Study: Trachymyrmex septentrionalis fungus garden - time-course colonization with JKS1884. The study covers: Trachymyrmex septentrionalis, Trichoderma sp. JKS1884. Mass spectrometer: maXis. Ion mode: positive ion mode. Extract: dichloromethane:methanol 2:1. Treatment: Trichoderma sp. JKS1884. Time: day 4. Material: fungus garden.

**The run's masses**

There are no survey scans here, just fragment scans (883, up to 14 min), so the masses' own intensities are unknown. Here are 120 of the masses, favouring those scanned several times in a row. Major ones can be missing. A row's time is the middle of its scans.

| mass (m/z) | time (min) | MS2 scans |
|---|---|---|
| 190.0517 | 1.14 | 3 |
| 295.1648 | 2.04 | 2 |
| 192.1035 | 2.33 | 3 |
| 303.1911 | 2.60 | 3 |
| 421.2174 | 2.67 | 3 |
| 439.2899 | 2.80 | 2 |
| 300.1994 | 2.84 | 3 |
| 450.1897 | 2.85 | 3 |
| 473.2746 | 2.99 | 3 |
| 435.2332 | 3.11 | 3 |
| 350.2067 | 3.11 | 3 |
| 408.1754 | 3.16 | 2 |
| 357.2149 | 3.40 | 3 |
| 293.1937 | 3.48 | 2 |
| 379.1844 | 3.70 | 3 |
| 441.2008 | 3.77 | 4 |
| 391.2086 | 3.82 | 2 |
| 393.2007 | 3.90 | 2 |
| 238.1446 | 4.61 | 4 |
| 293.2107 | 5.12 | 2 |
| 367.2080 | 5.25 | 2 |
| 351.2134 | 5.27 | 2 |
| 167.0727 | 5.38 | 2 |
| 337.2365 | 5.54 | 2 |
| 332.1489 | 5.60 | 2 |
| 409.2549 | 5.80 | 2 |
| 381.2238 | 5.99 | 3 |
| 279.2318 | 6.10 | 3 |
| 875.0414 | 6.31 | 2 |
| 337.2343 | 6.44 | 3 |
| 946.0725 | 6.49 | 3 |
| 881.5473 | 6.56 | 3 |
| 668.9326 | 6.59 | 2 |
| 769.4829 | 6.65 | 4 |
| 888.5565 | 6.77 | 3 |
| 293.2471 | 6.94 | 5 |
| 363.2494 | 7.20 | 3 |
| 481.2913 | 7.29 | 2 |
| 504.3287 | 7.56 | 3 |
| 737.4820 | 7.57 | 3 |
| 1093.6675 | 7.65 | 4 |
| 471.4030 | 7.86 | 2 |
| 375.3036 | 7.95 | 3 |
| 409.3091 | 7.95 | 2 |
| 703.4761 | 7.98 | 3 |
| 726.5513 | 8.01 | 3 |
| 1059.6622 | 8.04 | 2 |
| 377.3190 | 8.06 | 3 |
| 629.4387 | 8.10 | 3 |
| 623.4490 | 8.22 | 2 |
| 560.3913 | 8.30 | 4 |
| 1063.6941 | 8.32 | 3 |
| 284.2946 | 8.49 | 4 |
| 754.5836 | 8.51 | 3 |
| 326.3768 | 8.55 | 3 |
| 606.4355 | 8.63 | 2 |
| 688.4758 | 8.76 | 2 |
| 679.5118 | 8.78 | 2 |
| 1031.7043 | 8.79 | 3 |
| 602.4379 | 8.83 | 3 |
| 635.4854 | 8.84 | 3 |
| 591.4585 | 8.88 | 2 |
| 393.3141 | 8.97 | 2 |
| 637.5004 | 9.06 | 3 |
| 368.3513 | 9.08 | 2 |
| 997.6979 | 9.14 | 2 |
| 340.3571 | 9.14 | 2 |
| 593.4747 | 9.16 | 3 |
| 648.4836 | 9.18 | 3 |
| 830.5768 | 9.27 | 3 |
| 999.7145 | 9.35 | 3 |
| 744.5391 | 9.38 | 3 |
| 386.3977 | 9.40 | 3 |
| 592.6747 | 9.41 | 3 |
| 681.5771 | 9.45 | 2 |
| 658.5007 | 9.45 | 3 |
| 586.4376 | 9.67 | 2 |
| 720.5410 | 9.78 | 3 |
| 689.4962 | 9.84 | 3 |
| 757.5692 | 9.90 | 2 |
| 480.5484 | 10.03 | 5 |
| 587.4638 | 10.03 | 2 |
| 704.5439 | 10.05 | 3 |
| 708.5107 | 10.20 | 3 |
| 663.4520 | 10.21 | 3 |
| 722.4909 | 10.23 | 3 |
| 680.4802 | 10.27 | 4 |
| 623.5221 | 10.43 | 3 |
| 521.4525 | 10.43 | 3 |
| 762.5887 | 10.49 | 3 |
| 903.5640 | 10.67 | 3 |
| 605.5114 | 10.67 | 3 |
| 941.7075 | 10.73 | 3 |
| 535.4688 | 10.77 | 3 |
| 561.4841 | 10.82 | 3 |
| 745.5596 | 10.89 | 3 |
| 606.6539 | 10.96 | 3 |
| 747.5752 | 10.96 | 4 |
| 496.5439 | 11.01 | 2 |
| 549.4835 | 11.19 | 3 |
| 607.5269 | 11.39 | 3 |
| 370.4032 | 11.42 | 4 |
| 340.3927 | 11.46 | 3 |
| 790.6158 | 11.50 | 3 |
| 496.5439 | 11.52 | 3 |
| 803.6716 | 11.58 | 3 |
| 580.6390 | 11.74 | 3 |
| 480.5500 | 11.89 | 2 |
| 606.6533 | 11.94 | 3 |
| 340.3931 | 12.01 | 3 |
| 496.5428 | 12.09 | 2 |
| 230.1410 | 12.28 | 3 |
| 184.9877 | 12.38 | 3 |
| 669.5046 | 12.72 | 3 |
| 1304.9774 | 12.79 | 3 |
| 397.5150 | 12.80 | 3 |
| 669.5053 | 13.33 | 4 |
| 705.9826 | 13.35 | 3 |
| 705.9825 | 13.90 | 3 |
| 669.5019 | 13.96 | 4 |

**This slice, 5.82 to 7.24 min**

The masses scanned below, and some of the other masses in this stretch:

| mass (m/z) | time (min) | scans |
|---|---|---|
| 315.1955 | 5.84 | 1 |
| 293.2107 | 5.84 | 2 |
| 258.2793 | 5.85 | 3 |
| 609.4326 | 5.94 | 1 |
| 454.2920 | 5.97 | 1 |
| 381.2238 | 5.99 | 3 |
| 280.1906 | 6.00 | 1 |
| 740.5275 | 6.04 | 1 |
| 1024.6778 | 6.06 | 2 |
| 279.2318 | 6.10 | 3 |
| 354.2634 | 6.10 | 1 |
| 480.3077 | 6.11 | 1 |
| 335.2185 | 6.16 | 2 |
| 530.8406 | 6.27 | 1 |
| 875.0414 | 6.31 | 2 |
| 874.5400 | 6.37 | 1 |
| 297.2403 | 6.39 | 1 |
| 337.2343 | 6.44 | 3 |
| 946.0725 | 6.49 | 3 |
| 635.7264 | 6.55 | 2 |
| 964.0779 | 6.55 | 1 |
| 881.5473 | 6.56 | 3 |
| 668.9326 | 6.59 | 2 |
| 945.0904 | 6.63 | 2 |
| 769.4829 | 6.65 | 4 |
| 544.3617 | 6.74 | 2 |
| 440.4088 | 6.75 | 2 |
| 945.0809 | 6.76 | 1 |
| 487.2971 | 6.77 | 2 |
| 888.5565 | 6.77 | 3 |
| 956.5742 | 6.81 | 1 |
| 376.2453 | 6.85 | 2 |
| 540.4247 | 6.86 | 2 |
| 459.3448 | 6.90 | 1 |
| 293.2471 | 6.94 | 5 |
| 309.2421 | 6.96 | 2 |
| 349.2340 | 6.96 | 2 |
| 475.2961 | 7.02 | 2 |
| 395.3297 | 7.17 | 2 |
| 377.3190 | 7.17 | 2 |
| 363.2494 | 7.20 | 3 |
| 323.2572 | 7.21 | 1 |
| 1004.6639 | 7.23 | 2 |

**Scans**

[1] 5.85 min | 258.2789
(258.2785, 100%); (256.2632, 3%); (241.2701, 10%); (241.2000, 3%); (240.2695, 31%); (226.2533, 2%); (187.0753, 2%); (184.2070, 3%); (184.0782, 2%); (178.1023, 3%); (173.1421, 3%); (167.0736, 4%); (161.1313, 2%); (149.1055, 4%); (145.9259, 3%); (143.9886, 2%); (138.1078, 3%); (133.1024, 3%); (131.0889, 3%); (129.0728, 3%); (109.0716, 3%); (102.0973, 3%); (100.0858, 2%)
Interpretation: Peaks explained: 240.2695 C16H34N+, 226.2533 C15H32N+, 184.2070 C12H26N+. Ion formula probably C16H36NO+. Confidence 0.89.

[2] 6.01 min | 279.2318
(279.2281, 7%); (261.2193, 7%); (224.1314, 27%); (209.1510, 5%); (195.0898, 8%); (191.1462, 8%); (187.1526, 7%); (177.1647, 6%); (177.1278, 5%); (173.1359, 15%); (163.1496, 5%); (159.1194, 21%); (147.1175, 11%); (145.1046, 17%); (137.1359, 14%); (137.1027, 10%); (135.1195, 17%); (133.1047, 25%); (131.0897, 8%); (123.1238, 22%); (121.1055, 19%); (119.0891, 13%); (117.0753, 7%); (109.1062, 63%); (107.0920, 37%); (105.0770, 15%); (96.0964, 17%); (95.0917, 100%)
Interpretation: Ion formula C18H31O2+; adduct and structure open. This scan alone may not settle the call. Some main peaks are unassigned, so the spectrum may be mixed.

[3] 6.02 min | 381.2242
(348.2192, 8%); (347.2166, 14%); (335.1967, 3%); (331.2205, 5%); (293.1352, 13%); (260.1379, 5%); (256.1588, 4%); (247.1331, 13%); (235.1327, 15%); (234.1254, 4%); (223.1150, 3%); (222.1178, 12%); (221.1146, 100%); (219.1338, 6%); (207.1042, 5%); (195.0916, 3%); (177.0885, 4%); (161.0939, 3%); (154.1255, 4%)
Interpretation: C19H34NaO6+; most likely C19H34O6 as [M+Na]+. No structure assigned. This scan alone may not settle the call. Confidence 0.84.
Possible structures for C19H34O6 [M+Na]+ (probability): CCCCCC(OO)C1CC(C=CCCCCCCC(=O)OC)OO1 (in silico) 9%; something else 91%

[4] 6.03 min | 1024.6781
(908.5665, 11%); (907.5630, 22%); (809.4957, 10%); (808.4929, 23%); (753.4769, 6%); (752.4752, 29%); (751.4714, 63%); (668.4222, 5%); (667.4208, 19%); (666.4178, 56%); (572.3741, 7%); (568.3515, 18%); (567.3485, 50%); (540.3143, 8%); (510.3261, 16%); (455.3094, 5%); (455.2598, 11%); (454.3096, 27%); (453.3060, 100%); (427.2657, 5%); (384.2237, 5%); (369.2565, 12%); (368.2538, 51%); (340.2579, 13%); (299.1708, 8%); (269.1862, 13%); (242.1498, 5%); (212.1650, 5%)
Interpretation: Assigned product ions: 907.5630 C43H75N10O11+, 212.1650 C12H22NO2+. Likely Hypocrin NPDG D, CCCCCCCC(=O)NC(C)(C)C(=O)NCC(=O)NC(C(=O)NC(C)(C)C(=O)NCC(=O)NCC(=O)NC(C(=O)NC(C)(C)C(=O)NCC(=O)NC(C(=O)NC(CO)CC(C)C)C(C)C)C(C)C)C(C)C or a close isomer (C49H89N11O12, [M+H]+). Confidence 0.75.

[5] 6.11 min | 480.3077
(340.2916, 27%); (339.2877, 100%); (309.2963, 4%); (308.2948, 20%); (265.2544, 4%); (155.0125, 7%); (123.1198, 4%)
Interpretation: Ion formula C23H47NO7P+; adduct and structure open. This scan alone may not settle the call.

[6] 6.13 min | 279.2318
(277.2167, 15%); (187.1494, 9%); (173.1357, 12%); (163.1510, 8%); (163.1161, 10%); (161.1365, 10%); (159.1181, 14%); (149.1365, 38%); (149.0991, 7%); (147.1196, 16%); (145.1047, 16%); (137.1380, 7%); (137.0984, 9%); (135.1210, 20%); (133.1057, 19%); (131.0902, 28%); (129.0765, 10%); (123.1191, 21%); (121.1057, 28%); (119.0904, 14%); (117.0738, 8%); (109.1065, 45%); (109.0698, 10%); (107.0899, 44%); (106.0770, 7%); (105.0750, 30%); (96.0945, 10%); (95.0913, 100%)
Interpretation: Ion formula C18H31O2+; adduct and structure open. This scan alone may not settle the call. Some main peaks are unassigned, so the spectrum may be mixed.

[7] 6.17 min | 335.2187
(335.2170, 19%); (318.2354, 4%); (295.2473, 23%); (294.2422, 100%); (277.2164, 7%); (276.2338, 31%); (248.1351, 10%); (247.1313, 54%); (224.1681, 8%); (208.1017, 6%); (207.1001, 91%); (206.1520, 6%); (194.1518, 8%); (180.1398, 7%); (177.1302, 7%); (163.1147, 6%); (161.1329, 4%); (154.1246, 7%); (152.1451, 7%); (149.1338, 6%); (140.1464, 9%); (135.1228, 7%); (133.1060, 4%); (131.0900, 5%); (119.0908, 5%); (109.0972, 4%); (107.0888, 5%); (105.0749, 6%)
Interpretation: Assigned product ions: 247.1313 C13H20NaO3+, 207.1001 C10H16NaO3+. Ion formula C18H32NaO4+; adduct and structure open.

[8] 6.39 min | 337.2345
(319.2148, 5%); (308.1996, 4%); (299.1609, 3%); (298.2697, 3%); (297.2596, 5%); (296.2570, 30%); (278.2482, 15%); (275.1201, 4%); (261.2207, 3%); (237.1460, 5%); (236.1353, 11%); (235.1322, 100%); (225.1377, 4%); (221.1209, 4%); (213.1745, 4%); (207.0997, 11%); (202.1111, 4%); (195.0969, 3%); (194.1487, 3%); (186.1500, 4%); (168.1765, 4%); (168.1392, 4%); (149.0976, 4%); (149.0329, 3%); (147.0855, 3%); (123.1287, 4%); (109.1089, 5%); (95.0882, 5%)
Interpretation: Tentatively Dibutyl sebacate, CCCCOC(=O)CCCCCCCCC(=O)OCCCC (C18H34O4, [M+Na]+). This scan alone may not settle the call. Confidence 0.54.
Possible structures for C18H34O4 [M+Na]+ (probability): Dibutyl sebacate, CCCCOC(=O)CCCCCCCCC(=O)OCCCC 54%; something else 46%

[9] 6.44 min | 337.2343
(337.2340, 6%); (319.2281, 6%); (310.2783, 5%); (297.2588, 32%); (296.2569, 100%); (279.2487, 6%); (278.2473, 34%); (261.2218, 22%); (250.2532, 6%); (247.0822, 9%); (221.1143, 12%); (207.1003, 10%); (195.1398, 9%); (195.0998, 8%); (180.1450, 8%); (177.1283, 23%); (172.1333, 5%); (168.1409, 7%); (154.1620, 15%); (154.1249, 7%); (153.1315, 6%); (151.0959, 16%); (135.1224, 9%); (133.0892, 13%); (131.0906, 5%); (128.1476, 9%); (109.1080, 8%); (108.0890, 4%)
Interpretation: Ion formula probably C18H34NaO4+. This scan alone may not settle the call. Some main peaks are unassigned, so the spectrum may be mixed.

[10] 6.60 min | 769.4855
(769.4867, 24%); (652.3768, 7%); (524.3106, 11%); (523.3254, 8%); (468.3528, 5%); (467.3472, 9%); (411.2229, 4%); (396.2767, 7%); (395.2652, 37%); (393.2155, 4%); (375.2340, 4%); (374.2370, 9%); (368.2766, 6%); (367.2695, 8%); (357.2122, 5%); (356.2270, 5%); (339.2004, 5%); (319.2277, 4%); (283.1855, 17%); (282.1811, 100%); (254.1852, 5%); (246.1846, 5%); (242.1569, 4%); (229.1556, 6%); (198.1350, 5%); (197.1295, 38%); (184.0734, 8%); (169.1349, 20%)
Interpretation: Assigned product ions: 524.3106 C25H42N5O7+, 197.1295 C10H17N2O2+, 169.1349 C9H17N2O+. Ion formula probably C36H65N8O10+. Confidence 0.60.

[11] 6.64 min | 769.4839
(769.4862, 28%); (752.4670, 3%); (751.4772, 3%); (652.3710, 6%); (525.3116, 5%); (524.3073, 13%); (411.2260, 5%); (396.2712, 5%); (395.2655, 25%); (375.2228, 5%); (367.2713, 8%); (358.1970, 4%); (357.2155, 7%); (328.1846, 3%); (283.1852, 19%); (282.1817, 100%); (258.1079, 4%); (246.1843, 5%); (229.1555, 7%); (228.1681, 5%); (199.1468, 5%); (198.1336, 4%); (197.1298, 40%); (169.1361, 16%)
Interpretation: Assigned ions: 652.3710 C30H50N7O9+, 282.1817 C14H24N3O3+, 229.1555 C11H21N2O3+, 197.1298 C10H17N2O2+. Ion formula probably C36H65N8O10+. Confidence 0.60.

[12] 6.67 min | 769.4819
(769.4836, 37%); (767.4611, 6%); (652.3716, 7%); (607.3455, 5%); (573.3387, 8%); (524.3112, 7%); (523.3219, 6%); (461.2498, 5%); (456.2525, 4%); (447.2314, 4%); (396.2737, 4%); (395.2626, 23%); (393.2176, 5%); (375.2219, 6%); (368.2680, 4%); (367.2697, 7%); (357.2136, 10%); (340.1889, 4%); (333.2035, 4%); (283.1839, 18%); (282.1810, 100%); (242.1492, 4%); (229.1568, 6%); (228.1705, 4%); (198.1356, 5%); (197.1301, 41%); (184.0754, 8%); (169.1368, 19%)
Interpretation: Assigned product ions: 652.3716 C30H50N7O9+, 524.3112 C25H42N5O7+, 197.1301 C10H17N2O2+. Ion formula probably C36H65N8O10+. Confidence 0.60.

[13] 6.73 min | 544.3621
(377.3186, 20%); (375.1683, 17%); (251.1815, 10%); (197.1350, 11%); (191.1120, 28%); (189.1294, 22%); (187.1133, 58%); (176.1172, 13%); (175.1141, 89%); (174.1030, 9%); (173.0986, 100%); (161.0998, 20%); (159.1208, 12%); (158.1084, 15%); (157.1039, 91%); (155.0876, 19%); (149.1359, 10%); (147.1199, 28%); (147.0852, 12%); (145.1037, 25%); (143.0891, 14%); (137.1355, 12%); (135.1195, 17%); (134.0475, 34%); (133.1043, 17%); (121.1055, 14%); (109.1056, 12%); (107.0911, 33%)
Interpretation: Ion formula probably C32H50NO6+. This scan alone may not settle the call. Some main peaks are unassigned, so the spectrum may be mixed.

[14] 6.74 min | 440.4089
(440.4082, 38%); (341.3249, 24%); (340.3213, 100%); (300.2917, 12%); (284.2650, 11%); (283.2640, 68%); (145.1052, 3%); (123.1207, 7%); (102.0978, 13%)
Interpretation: C27H54NO3+; most likely C27H53NO3 as [M+H]+. No structure assigned. This scan alone may not settle the call. Confidence 0.91.
Possible structures for C27H53NO3 [M+H]+ (probability): CCCCCCCCCCCCCCCC(=O)OCCN1C(C)(C)CC(O)CC1(C)C (in silico) 18%; something else 82%

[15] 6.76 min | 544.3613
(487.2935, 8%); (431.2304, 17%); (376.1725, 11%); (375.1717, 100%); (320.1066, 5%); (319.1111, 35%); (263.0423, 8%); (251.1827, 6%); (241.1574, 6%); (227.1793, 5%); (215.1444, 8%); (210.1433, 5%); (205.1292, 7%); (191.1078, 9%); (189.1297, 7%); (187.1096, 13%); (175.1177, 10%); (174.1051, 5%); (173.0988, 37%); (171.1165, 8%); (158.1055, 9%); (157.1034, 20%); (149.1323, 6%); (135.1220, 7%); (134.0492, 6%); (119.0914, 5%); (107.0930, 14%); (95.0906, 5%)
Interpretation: Fragment formulas: 215.1444 C15H19O+, 191.1078 C12H15O2+, 189.1297 C13H17O+. Ion formula probably C32H50NO6+.

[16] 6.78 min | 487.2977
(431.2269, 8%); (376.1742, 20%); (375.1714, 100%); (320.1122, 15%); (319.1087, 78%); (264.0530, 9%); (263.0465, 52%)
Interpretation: C29H44O4P+; most likely C29H43O4P as [M+H]+. No structure assigned. This scan alone may not settle the call. Confidence 0.86.
Possible structures for C29H43O4P [M+H]+ (probability): CC(C)(C)c1cc2c(c(C(C)(C)C)c1)OP(=O)(O)Oc1c(cc(C(C)(C)C)cc1C(C)(C)C)C2 43%; CC(C)(C)c1ccc2c(C(C)(C)C)c1Cc1c(C(C)(C)C)ccc(c1C(C)(C)C)OP(=O)(O)O2 3%; COP1(=O)Oc2c(cc(C(C)(C)C)cc2C(C)(C)C)-c2cc(C(C)(C)C)cc(C(C)(C)C)c2O1 3%; CC(C)(C)c1cc2c(c(C(C)(C)C)c1)Cc1c(cc(C(C)(C)C)cc1C(C)(C)C)OP(=O)(O)O2 3%; something else 48%

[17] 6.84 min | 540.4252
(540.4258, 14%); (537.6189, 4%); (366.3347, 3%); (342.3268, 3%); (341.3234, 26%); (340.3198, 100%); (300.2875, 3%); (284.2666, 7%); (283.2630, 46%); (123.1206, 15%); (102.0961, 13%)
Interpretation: Ion formula probably C31H58NO6+. This scan alone may not settle the call.

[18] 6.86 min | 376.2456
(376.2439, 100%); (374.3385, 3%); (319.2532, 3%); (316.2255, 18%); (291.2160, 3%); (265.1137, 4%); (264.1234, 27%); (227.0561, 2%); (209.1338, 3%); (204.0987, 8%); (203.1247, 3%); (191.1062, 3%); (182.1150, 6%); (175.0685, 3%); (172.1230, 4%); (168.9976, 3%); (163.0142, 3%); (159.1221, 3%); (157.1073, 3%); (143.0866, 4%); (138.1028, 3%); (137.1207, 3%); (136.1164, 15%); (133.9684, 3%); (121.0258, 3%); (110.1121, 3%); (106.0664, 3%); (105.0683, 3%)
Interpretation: Precursor loses C2H4O2 to 316.2255. By mass alone: 143.0866 C11H11+, 138.1028 C7H12N3+, 106.0664 C7H8N+.

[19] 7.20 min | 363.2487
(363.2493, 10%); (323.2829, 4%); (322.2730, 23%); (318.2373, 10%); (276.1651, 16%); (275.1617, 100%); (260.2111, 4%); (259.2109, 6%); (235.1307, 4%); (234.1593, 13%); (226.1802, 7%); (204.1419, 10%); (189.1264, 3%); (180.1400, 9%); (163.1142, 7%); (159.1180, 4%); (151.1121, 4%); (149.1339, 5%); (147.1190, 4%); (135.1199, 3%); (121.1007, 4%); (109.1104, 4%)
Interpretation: Candidate ion formulas, none certain: C17H35N2O6+, score 0.21.

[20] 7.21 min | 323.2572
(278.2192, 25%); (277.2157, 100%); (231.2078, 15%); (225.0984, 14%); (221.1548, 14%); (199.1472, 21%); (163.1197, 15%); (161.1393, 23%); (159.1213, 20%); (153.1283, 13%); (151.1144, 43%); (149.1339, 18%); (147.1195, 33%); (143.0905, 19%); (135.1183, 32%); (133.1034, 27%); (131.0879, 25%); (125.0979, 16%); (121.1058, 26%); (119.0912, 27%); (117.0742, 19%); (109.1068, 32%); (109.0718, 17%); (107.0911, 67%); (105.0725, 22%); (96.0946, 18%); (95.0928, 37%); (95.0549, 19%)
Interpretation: No confident match or formula.

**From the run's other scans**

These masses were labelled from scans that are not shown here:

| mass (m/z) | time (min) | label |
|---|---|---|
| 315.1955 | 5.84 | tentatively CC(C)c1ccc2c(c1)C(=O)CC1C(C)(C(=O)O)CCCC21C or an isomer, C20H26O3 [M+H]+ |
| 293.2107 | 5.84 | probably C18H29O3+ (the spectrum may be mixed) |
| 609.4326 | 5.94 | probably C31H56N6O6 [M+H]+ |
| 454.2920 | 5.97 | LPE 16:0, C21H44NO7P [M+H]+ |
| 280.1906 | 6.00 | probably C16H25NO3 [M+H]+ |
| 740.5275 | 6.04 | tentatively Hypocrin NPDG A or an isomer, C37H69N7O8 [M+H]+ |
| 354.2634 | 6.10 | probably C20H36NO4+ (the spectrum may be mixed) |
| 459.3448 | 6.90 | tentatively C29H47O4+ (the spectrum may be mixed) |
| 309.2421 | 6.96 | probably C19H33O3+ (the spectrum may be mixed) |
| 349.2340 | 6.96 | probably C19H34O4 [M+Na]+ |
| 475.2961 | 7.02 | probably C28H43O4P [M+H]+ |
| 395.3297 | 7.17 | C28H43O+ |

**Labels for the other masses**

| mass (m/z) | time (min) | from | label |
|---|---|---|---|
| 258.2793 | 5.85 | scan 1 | tentatively C16H36NO+ |
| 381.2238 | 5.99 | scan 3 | probably C19H34O6 [M+Na]+ |
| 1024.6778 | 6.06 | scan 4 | likely Hypocrin NPDG D or an isomer, C49H89N11O12 [M+H]+ |
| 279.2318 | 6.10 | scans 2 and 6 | probably C18H31O2+ (the spectrum may be mixed) |
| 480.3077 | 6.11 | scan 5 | probably C23H47NO7P+ |
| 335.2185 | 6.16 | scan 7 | probably C18H32NaO4+ |
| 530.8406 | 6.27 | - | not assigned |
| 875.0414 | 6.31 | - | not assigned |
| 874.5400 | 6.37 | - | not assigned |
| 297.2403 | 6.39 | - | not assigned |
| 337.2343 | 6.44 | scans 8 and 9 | tentatively Dibutyl sebacate, C18H34O4 [M+Na]+, usually a lab contaminant |
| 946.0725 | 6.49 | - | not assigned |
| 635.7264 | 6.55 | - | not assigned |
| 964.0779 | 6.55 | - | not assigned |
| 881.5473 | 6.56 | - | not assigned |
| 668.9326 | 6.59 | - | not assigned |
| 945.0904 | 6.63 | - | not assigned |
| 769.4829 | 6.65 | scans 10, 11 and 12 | tentatively C36H65N8O10+ |
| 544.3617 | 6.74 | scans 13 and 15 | tentatively C32H50NO6+ (the spectrum may be mixed) |
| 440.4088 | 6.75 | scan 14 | probably C27H53NO3 [M+H]+ |
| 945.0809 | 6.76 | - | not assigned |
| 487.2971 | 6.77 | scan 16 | probably C29H43O4P [M+H]+ |
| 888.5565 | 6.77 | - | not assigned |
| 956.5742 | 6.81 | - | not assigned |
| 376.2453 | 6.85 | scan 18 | not assigned |
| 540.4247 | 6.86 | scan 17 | tentatively C31H58NO6+ |
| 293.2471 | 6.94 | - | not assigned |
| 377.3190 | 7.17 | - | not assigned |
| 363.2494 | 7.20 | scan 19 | not assigned |
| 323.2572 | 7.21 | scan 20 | not assigned |
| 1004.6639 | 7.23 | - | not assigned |